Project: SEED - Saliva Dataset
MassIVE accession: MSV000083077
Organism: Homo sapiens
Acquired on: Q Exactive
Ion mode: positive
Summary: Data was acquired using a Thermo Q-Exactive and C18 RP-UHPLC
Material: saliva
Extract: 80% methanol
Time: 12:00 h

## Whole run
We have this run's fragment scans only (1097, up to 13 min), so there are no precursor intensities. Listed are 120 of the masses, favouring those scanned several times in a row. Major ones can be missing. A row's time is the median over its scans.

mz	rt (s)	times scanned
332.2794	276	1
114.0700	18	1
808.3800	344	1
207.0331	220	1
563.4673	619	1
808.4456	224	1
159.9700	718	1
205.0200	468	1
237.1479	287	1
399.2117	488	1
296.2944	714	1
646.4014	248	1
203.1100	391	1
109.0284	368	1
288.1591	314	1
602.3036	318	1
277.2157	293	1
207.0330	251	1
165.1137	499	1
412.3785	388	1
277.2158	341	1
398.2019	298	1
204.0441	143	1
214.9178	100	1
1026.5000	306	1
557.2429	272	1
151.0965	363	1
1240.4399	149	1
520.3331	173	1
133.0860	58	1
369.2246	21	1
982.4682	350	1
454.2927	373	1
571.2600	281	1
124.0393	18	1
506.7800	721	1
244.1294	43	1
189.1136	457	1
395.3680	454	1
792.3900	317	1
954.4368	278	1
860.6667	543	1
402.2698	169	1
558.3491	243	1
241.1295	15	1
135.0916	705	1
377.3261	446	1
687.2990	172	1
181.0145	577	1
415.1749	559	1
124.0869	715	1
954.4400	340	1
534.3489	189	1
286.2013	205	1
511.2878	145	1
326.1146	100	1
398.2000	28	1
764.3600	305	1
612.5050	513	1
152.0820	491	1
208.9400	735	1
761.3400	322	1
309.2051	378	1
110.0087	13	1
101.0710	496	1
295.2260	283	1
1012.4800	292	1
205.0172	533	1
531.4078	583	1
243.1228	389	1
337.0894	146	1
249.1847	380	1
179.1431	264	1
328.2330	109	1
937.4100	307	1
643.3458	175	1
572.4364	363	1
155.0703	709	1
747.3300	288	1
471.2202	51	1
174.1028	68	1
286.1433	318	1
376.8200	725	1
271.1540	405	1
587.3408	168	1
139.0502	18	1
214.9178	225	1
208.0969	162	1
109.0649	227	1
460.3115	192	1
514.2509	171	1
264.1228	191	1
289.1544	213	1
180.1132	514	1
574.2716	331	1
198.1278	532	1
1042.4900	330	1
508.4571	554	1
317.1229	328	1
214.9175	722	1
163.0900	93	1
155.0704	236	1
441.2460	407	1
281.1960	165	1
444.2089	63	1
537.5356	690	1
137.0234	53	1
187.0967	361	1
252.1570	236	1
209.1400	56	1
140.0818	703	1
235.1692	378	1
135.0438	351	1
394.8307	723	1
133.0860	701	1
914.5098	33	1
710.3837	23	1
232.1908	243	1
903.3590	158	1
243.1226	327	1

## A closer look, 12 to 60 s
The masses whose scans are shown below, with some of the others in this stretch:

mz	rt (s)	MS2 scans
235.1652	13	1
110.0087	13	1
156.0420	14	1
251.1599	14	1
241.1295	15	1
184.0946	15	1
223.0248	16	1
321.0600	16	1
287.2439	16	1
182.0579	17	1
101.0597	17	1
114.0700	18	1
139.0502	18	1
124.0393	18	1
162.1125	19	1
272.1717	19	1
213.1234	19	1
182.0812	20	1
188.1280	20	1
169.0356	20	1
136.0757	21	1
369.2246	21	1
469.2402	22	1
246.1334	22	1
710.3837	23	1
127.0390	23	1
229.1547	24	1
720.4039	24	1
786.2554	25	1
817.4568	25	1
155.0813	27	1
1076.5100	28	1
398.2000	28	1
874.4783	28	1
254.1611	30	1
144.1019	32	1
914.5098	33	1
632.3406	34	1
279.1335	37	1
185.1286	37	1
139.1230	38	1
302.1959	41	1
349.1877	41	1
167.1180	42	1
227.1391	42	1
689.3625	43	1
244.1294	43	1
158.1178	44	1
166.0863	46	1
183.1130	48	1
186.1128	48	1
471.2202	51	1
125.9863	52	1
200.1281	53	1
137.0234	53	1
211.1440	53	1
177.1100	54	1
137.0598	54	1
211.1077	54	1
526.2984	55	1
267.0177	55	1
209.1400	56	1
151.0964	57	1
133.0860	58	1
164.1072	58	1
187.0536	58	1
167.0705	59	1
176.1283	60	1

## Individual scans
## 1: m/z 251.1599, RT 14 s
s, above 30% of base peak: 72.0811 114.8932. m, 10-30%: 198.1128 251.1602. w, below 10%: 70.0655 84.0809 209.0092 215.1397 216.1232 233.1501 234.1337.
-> Ion C10H23N2O5+, likely [M+H]+ of C10H22N2O5; structure open. Much of the strong signal is not assigned to this ion.

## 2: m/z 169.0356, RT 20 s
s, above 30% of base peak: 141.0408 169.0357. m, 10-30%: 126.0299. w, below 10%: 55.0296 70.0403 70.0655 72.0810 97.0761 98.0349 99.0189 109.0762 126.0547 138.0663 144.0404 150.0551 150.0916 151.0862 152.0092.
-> [M+H]+, C5H4N4O3, O=c1[nH]c(=O)c2[nH]c(=O)[nH]c2[nH]1, Uric acid [level 2]. Belongs to Organoheterocyclic compounds > Imidazopyrimidines.

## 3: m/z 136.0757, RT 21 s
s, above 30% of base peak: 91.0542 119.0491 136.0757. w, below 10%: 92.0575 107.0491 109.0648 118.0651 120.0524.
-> Ion formula C8H10NO+; adduct and structure open. Possibly formed in the source.

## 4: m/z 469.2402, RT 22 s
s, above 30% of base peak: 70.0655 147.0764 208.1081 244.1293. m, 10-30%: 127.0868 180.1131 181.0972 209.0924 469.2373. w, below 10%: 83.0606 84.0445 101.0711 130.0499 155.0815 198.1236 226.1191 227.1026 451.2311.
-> Ion C20H33N6O7+, likely [M+H]+ of C20H32N6O7; structure open. Likely class: Polypeptides.
Possible structures for C20H32N6O7 [M+H]+ (probability):
- NC(=O)CCC(N)C(=O)N1CCCC1C(=O)N1CCCC1C(=O)NC(CCC(N)=O)C(=O)O (in silico) (0.22)
- not listed (0.78)

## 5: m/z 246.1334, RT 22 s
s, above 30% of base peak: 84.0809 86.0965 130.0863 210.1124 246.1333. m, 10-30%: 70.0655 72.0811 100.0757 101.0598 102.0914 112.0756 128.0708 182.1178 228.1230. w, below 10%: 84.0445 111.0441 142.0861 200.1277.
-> Ion formula C11H20NO5+; adduct and structure open.

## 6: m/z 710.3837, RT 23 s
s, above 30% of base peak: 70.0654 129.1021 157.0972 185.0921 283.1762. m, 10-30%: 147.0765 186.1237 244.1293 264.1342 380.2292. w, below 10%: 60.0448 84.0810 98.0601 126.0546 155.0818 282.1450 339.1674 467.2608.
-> Ion C31H52N9O10+, likely [M+H]+ of C31H51N9O10; structure open. Likely class: Polypeptides.
Possible structures for C31H51N9O10 [M+H]+ (probability):
- NCCCCC(NC(=O)CNC(=O)C1CCCN1C(=O)C1CCCN1C(=O)C(N)CO)C(=O)N1CCCC1C(=O)NC(CCC(N)=O)C(=O)O (in silico) (0.13)
- not listed (0.87)

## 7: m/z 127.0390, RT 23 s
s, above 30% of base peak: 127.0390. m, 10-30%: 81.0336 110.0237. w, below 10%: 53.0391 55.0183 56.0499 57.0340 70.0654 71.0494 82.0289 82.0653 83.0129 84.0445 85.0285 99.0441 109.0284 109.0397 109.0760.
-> Ion formula C6H7O3+; adduct and structure open.

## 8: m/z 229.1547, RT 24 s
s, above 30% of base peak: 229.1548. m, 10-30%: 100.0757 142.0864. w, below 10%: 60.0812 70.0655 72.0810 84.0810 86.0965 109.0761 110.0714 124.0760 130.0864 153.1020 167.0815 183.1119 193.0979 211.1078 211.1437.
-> Ion formula C11H21N2O3+; adduct and structure open. Possibly formed in the source.

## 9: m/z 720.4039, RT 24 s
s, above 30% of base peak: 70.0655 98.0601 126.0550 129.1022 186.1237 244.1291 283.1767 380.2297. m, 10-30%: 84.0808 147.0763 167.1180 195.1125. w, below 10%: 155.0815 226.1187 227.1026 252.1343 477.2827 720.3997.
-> Ion C33H54N9O9+, likely [M+H]+ of C33H53N9O9; structure open. Likely class: Polypeptides.
Possible structures for C33H53N9O9 [M+H]+ (probability):
- NCCCCC(NC(=O)CNC(=O)C1CCCN1C(=O)C1CCCN1C(=O)C1CCCN1)C(=O)N1CCCC1C(=O)NC(CCC(N)=O)C(=O)O (in silico) (0.19)
- not listed (0.81)

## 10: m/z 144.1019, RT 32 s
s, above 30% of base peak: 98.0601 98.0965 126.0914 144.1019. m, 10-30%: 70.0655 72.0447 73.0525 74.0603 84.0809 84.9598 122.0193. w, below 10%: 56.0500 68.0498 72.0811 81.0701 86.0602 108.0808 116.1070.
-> Peaks explained: 126.0914 C7H12NO+, 98.0965 C6H12N+, 98.0601 C5H8NO+. Ion formula C7H14NO2+; adduct and structure open.

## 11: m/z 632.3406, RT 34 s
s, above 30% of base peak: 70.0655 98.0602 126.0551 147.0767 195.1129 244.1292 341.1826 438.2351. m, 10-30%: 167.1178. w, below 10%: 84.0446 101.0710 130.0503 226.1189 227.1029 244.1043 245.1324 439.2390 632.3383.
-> Ion C30H46N7O8+, likely [M+H]+ of C30H45N7O8; structure open. Likely class: Polypeptides.
Possible structures for C30H45N7O8 [M+H]+ (probability):
- NC(=O)CCC(NC(=O)C1CCCN1C(=O)C1CCCN1C(=O)C1CCCN1C(=O)C1CCCN1C(=O)C1CCCN1)C(=O)O (in silico) (0.19)
- not listed (0.81)

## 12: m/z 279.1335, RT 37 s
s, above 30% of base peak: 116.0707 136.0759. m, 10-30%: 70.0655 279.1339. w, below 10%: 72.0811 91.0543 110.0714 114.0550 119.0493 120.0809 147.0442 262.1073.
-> Fragments: 136.0759 C8H10NO+, 120.0809 C8H10N+, 119.0493 C8H7O+, 116.0707 C5H10NO2+, 91.0543 C7H7+, 70.0655 C4H8N+. Level 2: tyrosyl-proline | C14H18N2O4 | [M+H]+ | NC(Cc1ccc(O)cc1)C(=O)N1CCCC1C(=O)O. Belongs to Carboxylic acids and derivatives.

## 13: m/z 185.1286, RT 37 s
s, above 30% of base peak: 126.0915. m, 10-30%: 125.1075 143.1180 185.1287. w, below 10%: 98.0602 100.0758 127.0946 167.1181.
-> Ion formula C9H17N2O2+; adduct and structure open. Likely class: Pyrrolidines.

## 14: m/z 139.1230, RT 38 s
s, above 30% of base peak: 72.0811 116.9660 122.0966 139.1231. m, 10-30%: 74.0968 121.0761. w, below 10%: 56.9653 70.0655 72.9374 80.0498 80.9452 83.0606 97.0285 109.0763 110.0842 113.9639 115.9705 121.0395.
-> Fragment formulas: 122.0966 C8H12N+, 80.0498 C5H6N+, 74.0968 C4H12N+, 72.0811 C4H10N+. Ion formula C8H15N2+; adduct and structure open.

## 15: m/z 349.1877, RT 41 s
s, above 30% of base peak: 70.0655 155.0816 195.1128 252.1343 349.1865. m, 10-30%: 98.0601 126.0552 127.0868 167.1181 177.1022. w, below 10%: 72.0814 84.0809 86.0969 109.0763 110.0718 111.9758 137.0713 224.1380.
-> Ion C17H25N4O4+, likely [M+H]+ of C17H24N4O4; structure open.
Possible structures (probability):
- O=C1NCC(=O)N2CCCC2C(=O)N2CCCC2C(=O)N2CCCC12 as [M+H]+ (in silico) (0.14)
- O=C(O)C1CCCN1C(=O)CNC(=O)C1CCCN1C(=O)C1CCCN1 as [M+H-H2O]+ (in silico) (0.04)
- not listed (0.82)

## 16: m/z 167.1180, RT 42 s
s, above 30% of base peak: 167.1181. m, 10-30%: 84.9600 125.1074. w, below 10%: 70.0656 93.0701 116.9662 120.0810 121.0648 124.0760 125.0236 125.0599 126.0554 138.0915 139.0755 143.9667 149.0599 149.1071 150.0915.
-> Ion formula C9H15N2O+; adduct and structure open.

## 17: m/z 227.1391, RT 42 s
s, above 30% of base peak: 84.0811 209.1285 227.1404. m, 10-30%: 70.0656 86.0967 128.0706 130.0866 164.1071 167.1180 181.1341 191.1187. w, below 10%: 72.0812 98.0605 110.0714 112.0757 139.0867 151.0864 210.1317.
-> Fragments: 209.1285 C11H17N2O2+, 84.0811 C5H10N+. Ion C11H19N2O3+, likely [M+H]+ of C11H18N2O3; structure open. Likely class: Carboxylic acids and derivatives.
Possible structures for C11H18N2O3 [M+H]+ (probability):
- N6-(1-Methylcycloprop-2-enecarboxamido)lysine (CpK), CC1(C(=O)NCCCCC(N)C(=O)O)C=C1 (0.13)
- 6-amino-2-(pent-4-ynoylamino)hexanoic acid, C#CCCC(=O)NC(CCCCN)C(=O)O (in silico) (0.05)
- 2-amino-6-(pent-4-ynoylamino)hexanoic acid, C#CCCC(=O)NCCCCC(N)C(=O)O (0.04)
- not listed (0.78)

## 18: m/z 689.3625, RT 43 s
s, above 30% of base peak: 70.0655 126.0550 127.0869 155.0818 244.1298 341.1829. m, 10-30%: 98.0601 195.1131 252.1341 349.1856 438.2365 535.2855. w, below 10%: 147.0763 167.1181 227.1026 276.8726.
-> Ion C32H49N8O9+, likely [M+H]+ of C32H48N8O9; structure open. Likely class: Polypeptides.
Possible structures for C32H48N8O9 [M+H]+ (probability):
- NCC(=O)N1CCCC1C(=O)N1CCCC1C(=O)N1CCCC1C(=O)N1CCCC1C(=O)N1CCCC1C(=O)NC(CCC(N)=O)C(=O)O (in silico) (0.22)
- not listed (0.78)

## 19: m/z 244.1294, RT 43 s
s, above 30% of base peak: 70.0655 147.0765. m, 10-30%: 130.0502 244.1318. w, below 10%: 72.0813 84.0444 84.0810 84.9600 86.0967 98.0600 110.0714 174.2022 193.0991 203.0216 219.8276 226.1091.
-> Ion formula C10H18N3O4+; adduct and structure open. Likely class: Carboxylic acids and derivatives.

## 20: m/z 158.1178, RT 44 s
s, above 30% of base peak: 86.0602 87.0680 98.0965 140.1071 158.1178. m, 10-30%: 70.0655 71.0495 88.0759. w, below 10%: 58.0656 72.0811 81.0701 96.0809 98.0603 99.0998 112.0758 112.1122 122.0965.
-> Ion C8H16NO2+, likely [M+H]+ of C8H15NO2; structure open.

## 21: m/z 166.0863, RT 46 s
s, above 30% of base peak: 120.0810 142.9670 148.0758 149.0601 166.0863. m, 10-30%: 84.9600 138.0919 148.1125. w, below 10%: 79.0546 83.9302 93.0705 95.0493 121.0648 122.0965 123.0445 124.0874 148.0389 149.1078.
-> Assigned product ions: 149.0601 C9H9O2+, 148.0758 C9H10NO+, 138.0919 C8H12NO+, 123.0445 C7H7O2+, 121.0648 C8H9O+, 120.0810 C8H10N+. Ion formula C9H12NO2+; adduct and structure open.

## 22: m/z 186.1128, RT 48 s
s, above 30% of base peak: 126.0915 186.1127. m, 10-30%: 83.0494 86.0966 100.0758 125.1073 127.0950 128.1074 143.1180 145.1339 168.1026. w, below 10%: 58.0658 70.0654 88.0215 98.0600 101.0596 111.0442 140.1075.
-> Ion formula C9H16NO3+; adduct and structure open.

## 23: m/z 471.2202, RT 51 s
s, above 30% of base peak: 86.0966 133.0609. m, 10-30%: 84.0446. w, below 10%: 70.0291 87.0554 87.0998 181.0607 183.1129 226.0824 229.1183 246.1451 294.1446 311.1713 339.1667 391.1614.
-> Peaks explained: 133.0609 C4H9N2O3+, 86.0966 C5H12N+. Ion C19H31N6O8+, likely [M+H]+ of C19H30N6O8; structure open. Likely class: Polypeptides.
Possible structures for C19H30N6O8 [M+H]+ (probability):
- CC(C)CC(NC(=O)C(CC(N)=O)NC(=O)C1CCC(=O)N1)C(=O)NC(CC(N)=O)C(=O)O (in silico) (0.20)
- not listed (0.80)

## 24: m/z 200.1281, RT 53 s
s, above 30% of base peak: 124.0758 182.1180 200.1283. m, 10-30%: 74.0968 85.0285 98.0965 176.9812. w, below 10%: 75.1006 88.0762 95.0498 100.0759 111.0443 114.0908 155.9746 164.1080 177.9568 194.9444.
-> Ion C10H18NO3+, likely [M+H]+ of C10H17NO3; structure open.

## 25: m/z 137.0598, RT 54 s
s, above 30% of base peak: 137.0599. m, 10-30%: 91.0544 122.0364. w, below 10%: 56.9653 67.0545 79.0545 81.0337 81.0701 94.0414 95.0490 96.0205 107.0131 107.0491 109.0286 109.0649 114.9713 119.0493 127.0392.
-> Assigned product ions: 91.0544 C7H7+, 81.0337 C5H5O+. Ion formula C8H9O2+; adduct and structure open.

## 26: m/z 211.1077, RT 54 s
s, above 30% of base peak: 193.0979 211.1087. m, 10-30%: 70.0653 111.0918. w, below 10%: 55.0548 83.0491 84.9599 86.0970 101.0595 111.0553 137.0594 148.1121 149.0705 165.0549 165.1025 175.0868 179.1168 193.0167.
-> Peaks explained: 193.0979 C10H13N2O2+, 149.0705 C8H9N2O+, 111.0918 C6H11N2+, 111.0553 C5H7N2O+, 101.0595 C5H9O2+, 70.0653 C4H8N+. Ion C10H15N2O3+, likely [M+H]+ of C10H14N2O3; structure open.

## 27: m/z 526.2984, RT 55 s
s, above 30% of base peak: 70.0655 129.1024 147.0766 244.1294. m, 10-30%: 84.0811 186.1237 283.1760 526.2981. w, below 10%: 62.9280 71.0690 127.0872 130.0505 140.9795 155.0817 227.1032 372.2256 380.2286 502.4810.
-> Ion C23H40N7O7+, likely [M+H]+ of C23H39N7O7; structure open. Likely class: Polypeptides.
Possible structures for C23H39N7O7 [M+H]+ (probability):
- NCCCCC(NC(=O)CNC(=O)C1CCCN1)C(=O)N1CCCC1C(=O)NC(CCC(N)=O)C(=O)O (in silico) (0.17)
- NCCCCC(NC(=O)C1CCCN1C(=O)CN)C(=O)N1CCCC1C(=O)NC(CCC(N)=O)C(=O)O (in silico) (0.03)
- not listed (0.80)

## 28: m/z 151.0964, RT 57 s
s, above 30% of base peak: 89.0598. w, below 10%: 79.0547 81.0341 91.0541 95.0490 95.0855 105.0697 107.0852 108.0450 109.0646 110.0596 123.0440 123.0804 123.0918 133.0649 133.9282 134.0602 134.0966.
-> Ion C6H15O4+, likely [M+H]+ of C6H14O4; structure open.
Possible structures for C6H14O4 [M+H]+ (probability):
- Triethylene glycol, OCCOCCOCCO (0.52)
- not listed (0.48)

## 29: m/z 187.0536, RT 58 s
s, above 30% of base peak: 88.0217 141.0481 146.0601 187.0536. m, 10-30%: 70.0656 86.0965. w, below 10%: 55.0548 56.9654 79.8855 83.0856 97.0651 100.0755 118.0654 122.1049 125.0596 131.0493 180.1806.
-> Fragments: 141.0481 C6H9N2S+, 88.0217 C3H6NS+, 83.0856 C6H11+, 70.0656 C4H8N+. Ion C7H11N2O2S+, likely [M+H]+ of C7H10N2O2S; structure open.

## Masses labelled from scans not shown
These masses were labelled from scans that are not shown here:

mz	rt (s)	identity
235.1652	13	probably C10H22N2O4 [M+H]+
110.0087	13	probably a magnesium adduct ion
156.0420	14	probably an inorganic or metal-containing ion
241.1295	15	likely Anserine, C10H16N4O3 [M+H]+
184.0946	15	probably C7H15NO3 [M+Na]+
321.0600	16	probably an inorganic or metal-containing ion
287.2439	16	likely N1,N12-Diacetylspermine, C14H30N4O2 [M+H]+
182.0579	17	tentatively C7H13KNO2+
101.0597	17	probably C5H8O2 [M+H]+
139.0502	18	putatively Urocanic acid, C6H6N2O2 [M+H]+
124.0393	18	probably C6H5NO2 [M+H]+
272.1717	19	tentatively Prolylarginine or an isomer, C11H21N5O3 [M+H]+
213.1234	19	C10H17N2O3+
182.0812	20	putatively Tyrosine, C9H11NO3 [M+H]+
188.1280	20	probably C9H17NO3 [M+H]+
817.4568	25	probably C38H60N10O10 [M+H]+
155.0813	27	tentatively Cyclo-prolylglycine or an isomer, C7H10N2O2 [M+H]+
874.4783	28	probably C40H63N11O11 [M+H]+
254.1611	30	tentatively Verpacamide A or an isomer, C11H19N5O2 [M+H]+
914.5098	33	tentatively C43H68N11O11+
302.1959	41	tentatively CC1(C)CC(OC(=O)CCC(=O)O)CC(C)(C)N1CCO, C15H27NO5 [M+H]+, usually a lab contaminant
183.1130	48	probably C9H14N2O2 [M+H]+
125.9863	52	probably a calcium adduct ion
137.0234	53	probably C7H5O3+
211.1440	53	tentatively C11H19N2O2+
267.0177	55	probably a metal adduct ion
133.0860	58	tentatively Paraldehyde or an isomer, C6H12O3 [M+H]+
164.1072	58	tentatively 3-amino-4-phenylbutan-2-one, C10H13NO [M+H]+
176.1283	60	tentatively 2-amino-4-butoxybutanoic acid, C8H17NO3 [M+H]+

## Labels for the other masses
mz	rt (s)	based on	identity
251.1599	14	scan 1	probably C10H22N2O5 [M+H]+ (the spectrum may be mixed)
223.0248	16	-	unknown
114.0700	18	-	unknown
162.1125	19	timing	probably [M+H]+ of the molecule that gives 184.0946 (C7H15NO3)
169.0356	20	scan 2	putatively Uric acid, C5H4N4O3 [M+H]+
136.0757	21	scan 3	C8H10NO+
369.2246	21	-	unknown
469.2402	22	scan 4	probably C20H32N6O7 [M+H]+
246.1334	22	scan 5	C11H20NO5+
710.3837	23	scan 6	probably C31H51N9O10 [M+H]+
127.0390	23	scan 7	C6H7O3+
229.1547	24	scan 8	C11H21N2O3+
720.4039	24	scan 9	probably C33H53N9O9 [M+H]+
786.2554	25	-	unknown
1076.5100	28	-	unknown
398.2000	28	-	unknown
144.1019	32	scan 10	C7H14NO2+
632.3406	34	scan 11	probably C30H45N7O8 [M+H]+
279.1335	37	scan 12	putatively tyrosyl-proline, C14H18N2O4 [M+H]+
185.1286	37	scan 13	C9H17N2O2+
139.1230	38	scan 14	C8H15N2+
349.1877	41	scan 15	probably C17H24N4O4 [M+H]+
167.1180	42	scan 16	C9H15N2O+
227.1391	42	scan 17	probably C11H18N2O3 [M+H]+
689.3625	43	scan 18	probably C32H48N8O9 [M+H]+
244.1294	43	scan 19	C10H18N3O4+
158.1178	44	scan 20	probably C8H15NO2 [M+H]+
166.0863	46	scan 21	C9H12NO2+
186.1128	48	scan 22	C9H16NO3+
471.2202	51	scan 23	probably C19H30N6O8 [M+H]+
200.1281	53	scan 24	probably C10H17NO3 [M+H]+
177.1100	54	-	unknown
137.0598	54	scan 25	C8H9O2+
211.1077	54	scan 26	probably C10H14N2O3 [M+H]+
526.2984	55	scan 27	probably C23H39N7O7 [M+H]+
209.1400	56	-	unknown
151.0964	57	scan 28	probably C6H14O4 [M+H]+
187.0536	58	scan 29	probably C7H10N2O2S [M+H]+
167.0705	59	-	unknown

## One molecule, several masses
- At 15 s, 2 masses probably come from one molecule, C7H15NO3: 184.0946 [M+Na]+ and 162.1125 [M+H]+.